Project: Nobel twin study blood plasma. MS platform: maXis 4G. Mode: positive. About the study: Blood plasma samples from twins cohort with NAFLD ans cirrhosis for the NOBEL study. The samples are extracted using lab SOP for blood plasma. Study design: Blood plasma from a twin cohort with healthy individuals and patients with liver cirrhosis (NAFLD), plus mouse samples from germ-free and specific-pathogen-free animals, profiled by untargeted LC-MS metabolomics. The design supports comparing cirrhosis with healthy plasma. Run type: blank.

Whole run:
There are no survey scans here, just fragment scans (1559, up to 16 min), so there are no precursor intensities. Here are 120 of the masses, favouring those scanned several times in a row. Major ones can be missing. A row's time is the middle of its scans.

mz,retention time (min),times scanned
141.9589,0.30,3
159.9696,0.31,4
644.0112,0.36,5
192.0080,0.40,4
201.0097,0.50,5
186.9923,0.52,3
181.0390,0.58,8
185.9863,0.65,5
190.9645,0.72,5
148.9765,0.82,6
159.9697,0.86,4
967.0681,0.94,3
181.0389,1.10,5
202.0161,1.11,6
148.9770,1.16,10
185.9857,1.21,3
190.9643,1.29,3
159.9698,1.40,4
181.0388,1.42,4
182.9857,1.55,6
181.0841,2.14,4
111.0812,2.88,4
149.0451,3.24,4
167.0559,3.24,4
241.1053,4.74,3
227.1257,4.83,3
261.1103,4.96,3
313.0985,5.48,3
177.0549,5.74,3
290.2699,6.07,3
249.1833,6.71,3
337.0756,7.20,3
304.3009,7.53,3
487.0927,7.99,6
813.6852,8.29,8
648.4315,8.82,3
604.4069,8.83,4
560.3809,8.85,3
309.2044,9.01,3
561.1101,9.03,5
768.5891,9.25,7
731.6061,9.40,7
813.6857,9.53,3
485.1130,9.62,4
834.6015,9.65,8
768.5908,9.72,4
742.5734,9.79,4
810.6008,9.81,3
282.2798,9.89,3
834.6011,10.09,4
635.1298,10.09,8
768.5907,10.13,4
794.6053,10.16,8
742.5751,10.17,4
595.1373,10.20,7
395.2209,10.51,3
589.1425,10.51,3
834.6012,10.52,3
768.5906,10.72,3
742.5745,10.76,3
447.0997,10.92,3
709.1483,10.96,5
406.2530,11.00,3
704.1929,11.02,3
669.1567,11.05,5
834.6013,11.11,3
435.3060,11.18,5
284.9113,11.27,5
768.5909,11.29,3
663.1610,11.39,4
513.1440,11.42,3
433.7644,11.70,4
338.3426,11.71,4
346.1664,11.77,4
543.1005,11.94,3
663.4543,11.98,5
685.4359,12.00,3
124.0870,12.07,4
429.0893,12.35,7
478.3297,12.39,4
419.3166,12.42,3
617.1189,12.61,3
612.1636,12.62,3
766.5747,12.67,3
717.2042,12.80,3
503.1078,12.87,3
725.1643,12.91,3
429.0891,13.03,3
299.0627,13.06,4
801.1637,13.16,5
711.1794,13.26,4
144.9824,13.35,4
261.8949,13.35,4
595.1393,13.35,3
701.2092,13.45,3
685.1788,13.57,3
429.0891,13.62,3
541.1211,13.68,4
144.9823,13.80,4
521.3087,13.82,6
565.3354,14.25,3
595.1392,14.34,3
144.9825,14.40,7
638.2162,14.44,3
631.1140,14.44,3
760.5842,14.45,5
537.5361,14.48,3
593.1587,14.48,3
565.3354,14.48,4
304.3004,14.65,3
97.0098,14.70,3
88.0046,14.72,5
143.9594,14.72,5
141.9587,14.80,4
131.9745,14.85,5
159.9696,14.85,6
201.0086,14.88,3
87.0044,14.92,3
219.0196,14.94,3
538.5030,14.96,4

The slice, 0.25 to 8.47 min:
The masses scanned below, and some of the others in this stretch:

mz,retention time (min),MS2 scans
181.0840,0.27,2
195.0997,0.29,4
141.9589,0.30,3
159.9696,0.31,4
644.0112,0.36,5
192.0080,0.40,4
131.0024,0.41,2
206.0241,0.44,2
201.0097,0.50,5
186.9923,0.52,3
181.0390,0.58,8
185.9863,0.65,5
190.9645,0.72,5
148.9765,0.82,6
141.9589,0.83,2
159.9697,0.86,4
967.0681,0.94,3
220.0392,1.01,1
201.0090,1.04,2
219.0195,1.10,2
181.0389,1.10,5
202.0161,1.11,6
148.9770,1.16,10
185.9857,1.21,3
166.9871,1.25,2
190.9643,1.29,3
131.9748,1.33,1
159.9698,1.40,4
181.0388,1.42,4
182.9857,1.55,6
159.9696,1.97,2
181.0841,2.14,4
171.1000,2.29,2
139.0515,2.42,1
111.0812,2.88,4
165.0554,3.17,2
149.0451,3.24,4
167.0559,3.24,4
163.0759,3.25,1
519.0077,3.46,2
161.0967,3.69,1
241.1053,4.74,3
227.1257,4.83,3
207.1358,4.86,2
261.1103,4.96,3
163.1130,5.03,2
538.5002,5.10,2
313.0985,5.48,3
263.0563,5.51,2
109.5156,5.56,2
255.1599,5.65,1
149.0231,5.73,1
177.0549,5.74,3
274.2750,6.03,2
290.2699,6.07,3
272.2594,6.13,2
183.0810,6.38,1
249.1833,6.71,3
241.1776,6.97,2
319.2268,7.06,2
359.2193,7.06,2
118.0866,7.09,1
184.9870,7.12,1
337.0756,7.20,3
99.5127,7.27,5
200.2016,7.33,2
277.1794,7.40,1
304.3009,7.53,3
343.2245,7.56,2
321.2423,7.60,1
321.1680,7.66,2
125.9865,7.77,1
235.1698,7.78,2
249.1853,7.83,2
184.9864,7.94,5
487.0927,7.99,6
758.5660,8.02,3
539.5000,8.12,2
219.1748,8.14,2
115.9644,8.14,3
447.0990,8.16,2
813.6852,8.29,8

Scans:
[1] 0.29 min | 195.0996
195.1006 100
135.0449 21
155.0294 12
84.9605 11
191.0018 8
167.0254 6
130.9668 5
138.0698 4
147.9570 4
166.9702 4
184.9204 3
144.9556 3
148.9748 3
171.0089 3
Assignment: Tentative composition C9H16NaO3+. This scan alone may not settle the call.

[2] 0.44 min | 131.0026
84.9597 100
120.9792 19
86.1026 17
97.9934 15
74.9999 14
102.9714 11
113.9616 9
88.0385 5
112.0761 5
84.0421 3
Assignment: Likely inorganic or metal-containing ion. (p = 0.80)

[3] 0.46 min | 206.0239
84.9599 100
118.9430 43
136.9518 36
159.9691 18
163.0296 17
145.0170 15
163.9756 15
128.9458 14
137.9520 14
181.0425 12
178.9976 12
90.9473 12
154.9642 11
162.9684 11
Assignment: Likely inorganic or metal-containing ion. (p = 0.65)

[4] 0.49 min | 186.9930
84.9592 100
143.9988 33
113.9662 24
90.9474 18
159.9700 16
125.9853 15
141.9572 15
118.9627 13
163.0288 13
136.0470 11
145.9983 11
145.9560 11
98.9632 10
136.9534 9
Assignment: Likely inorganic or metal-containing ion. (p = 0.65)

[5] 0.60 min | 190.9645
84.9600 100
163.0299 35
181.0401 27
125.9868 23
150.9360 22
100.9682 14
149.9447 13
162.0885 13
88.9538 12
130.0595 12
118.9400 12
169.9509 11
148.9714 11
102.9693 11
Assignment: Likely inorganic or metal-containing ion. (p = 0.65)

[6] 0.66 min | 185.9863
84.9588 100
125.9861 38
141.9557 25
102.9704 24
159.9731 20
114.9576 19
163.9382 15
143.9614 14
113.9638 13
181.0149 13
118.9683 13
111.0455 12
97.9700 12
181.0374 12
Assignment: Likely inorganic or metal-containing ion. (p = 0.65)

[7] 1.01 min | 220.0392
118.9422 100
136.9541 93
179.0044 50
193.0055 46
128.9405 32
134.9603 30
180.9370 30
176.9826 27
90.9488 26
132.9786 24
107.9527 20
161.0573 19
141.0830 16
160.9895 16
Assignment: Likely inorganic or metal-containing ion. (p = 0.65)

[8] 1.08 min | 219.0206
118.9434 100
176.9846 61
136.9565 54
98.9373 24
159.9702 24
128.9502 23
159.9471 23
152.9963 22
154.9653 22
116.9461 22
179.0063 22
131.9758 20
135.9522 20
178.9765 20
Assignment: Likely inorganic or metal-containing ion. (p = 0.65)

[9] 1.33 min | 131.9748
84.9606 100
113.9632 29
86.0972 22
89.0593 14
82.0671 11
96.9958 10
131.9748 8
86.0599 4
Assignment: Mass differences fit H2O to 113.9632.

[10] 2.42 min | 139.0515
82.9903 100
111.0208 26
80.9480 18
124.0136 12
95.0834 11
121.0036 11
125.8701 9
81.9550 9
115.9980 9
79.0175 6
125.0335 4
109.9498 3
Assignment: Mass differences fit C2H4 to 111.0208.

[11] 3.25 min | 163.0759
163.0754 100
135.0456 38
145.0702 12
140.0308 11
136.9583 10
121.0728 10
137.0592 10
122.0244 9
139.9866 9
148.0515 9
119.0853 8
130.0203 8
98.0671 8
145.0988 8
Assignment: Mass differences fit C2H4 to 135.0456, CO2 to 119.0853.

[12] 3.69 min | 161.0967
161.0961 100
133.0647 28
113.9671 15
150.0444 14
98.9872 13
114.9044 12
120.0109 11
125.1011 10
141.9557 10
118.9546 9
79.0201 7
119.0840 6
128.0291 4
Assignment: Tentative composition C11H13O+. The call may need more than this one scan.

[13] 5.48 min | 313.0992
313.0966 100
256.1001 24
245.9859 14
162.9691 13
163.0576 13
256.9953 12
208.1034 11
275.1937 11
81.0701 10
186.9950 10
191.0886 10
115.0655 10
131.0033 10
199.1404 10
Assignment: No confident match or formula.

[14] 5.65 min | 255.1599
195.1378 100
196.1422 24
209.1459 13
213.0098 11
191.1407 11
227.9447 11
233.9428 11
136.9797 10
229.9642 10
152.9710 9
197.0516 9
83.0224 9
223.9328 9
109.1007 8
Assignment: Likely formula C14H22O4 ([M+H]+, ion C14H23O4+). This scan alone may not settle the call. (p = 0.76).
Fragment ions: 195.1378: C12H19O2+ (loss of C2H4O2) | 109.1007: C8H13+ (loss of C6H10O4)

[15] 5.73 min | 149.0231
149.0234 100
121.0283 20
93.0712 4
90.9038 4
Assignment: The ion is C8H5O3+. (p = 0.97).
Fragment ions: 149.0234: C8H5O3+ precursor | 121.0283: C7H5O2+ (loss of CO)

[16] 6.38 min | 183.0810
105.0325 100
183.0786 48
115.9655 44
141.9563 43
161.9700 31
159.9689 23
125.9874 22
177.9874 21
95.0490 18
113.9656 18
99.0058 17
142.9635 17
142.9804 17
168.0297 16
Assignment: Tentatively Benzophenone, O=C(c1ccccc1)c1ccccc1 (C13H10O, [M+H]+). Some main peaks are unassigned, so the spectrum may be mixed.

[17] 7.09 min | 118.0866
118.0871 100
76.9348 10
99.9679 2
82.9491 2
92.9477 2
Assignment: Tentative composition C5H12NO2+.

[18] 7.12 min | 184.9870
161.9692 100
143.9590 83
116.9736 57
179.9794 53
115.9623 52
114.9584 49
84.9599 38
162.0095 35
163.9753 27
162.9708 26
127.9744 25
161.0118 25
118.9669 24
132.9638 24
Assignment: Likely inorganic or metal-containing ion. (p = 0.65)

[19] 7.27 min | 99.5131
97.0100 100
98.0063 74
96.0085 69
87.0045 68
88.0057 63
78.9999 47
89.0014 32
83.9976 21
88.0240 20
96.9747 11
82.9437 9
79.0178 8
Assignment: Unassigned.

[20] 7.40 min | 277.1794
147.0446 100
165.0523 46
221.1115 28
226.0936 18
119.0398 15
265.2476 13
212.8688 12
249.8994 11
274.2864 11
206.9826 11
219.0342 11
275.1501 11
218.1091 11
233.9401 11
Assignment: Tentative composition C17H25O3+. Some main peaks are unassigned, so the spectrum may be mixed.

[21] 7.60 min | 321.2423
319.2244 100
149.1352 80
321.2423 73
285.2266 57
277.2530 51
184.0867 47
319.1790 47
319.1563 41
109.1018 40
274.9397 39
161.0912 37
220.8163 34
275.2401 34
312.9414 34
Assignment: Tentative composition C20H33O3+. Some main peaks are unassigned, so the spectrum may be mixed.

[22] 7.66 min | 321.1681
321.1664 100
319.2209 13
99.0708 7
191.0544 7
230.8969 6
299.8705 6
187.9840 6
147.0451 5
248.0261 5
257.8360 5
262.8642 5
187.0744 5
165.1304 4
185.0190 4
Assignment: Tentative composition C16H26NaO5+. This ion alone may not settle the call.

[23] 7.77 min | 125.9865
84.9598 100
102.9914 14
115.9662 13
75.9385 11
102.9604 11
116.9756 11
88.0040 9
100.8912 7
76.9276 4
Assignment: Likely inorganic or metal-containing ion. (p = 0.80)

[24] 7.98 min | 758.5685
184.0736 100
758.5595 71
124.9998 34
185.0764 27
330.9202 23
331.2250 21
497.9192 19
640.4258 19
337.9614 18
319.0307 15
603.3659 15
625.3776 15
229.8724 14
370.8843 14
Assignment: PC 34:2, C42H80NO8P, [M+H]+; phosphatidylcholine by its class-specific fragments.
Fragment ions: 331.2250: C21H31O3+ | 184.0736: C5H15NO4P+ | 124.9998: C2H6O4P+

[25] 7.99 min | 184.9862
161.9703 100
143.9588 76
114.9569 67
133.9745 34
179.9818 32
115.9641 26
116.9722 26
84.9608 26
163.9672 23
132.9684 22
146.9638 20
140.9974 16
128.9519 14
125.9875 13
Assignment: Likely inorganic or metal-containing ion. (p = 0.65)

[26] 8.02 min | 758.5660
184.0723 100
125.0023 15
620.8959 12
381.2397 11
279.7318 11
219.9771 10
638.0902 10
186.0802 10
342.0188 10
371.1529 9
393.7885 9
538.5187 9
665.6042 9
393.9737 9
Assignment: [M+H]+ of PC 34:2, C42H80NO8P (rule-based lipid annotation).
Fragment ions: 665.6042: C42H81O5+ (loss of NO3P) | 538.5187: C34H68NO3+ | 381.2397: C18H38O6P+ | 219.9771: C6H5O7P+• | 184.0723: C5H15NO4P+

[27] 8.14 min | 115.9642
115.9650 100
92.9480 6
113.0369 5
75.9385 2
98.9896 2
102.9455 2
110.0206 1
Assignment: Likely inorganic or metal-containing ion. This scan alone may not settle the call. (p = 0.75)

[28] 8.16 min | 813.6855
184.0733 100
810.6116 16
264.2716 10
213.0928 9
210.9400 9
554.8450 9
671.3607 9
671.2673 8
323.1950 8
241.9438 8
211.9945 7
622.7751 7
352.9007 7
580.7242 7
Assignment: Fragments are those of a sphingomyelin. Mass fits SM 42:2;O2, C47H93N2O6P, as [M+H]+.
Fragment ions: 184.0733: C5H15NO4P+

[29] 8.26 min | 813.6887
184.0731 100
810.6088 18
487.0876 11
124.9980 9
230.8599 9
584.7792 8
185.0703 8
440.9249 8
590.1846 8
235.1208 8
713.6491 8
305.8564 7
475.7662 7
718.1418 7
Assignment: sphingomyelin; SM 42:2;O2; C47H93N2O6P; [M+H]+.
Fragment ions: 235.1208: C9H20N2O3P+ | 185.0703: C11H9N2O+ | 184.0731: C5H15NO4P+ | 124.9980: C4HN2O3+

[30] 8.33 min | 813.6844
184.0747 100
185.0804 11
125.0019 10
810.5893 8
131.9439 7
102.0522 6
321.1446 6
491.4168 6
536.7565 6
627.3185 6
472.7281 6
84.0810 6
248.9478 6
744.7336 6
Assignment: Fragments are those of a sphingomyelin. Mass fits SM 42:2;O2, C47H93N2O6P, as [M+H]+.
Fragment ions: 184.0747: C12H10NO+ | 84.0810: C5H10N+

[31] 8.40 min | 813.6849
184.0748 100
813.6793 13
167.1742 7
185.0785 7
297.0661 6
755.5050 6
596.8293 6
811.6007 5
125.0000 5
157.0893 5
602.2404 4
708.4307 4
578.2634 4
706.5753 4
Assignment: Level 3: SM 42:2;O2 | C47H93N2O6P | [M+H]+.
Fragment ions: 813.6793: C47H94N2O6P+ precursor | 184.0748: C12H10NO+ | 125.0000: C2H6O4P+

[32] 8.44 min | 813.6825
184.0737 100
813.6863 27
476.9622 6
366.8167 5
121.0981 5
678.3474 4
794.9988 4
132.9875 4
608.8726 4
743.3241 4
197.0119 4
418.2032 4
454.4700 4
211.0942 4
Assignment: [M+H]+ of SM 42:2;O2, C47H93N2O6P (rule-based lipid annotation).
Fragment ions: 184.0737: C5H15NO4P+

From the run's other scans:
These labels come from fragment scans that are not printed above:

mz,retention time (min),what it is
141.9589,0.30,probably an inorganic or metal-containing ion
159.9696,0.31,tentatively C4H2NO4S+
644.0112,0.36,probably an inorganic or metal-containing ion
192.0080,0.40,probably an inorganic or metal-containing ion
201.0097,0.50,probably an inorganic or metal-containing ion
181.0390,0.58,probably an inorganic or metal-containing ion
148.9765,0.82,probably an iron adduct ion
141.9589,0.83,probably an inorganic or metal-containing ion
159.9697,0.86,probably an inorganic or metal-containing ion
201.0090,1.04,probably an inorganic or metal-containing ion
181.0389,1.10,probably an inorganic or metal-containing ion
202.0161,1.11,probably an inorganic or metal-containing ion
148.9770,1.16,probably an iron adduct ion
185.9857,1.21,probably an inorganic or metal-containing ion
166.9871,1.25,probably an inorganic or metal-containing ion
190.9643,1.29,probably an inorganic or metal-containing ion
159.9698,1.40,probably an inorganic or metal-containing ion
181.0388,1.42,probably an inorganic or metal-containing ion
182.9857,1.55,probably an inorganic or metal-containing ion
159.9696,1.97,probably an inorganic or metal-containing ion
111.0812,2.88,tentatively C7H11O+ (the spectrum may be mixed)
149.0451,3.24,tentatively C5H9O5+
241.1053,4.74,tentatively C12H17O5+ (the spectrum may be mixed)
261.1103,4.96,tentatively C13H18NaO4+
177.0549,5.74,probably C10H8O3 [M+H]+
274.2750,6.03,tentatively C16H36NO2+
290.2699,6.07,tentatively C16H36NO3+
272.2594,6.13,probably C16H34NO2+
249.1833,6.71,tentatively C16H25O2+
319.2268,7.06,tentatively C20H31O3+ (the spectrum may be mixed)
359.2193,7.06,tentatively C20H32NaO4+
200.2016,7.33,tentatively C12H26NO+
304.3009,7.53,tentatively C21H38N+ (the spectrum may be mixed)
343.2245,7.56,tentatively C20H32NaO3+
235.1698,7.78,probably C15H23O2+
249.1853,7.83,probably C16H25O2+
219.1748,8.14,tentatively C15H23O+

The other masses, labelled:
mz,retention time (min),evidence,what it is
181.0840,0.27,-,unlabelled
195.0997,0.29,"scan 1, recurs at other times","tentatively C9H16NaO3+ (perhaps background, or a peak's tail)"
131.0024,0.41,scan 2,probably an inorganic or metal-containing ion
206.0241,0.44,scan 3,probably an inorganic or metal-containing ion
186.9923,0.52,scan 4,probably an inorganic or metal-containing ion
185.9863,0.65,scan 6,probably an inorganic or metal-containing ion
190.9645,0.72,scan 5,probably an inorganic or metal-containing ion
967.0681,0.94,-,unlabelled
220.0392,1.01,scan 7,probably an inorganic or metal-containing ion
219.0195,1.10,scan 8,probably an inorganic or metal-containing ion
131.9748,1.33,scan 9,unlabelled
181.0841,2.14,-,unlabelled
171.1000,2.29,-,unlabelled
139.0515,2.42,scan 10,unlabelled
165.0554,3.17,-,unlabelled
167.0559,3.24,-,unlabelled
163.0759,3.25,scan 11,unlabelled
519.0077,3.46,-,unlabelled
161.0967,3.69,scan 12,tentatively C11H13O+
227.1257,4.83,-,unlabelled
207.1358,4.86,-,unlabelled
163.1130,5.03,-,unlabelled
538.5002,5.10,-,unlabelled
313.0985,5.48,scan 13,unlabelled
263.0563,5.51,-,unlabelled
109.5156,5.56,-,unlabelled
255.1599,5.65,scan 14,probably C14H22O4 [M+H]+
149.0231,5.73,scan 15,C8H5O3+
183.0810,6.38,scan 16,"tentatively Benzophenone, C13H10O [M+H]+ (the spectrum may be mixed), usually a lab contaminant"
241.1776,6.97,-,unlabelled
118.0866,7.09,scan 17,tentatively C5H12NO2+
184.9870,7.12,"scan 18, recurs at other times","probably an inorganic or metal-containing ion (perhaps background, or a peak's tail)"
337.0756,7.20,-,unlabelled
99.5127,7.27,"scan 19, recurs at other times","unlabelled (perhaps background, or a peak's tail)"
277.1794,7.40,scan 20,tentatively C17H25O3+ (the spectrum may be mixed)
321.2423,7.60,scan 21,tentatively C20H33O3+ (the spectrum may be mixed)
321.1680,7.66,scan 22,tentatively C16H26NaO5+
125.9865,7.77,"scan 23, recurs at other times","probably an inorganic or metal-containing ion (perhaps background, or a peak's tail)"
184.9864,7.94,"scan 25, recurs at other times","probably an inorganic or metal-containing ion (perhaps background, or a peak's tail)"
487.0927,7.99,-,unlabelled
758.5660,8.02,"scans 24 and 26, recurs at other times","PC 34:2, C42H80NO8P [M+H]+ (perhaps background, or a peak's tail)"
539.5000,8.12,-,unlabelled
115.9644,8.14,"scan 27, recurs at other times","probably an inorganic or metal-containing ion (perhaps background, or a peak's tail)"
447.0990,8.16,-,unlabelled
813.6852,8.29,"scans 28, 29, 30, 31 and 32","SM 42:2;O2, C47H93N2O6P [M+H]+"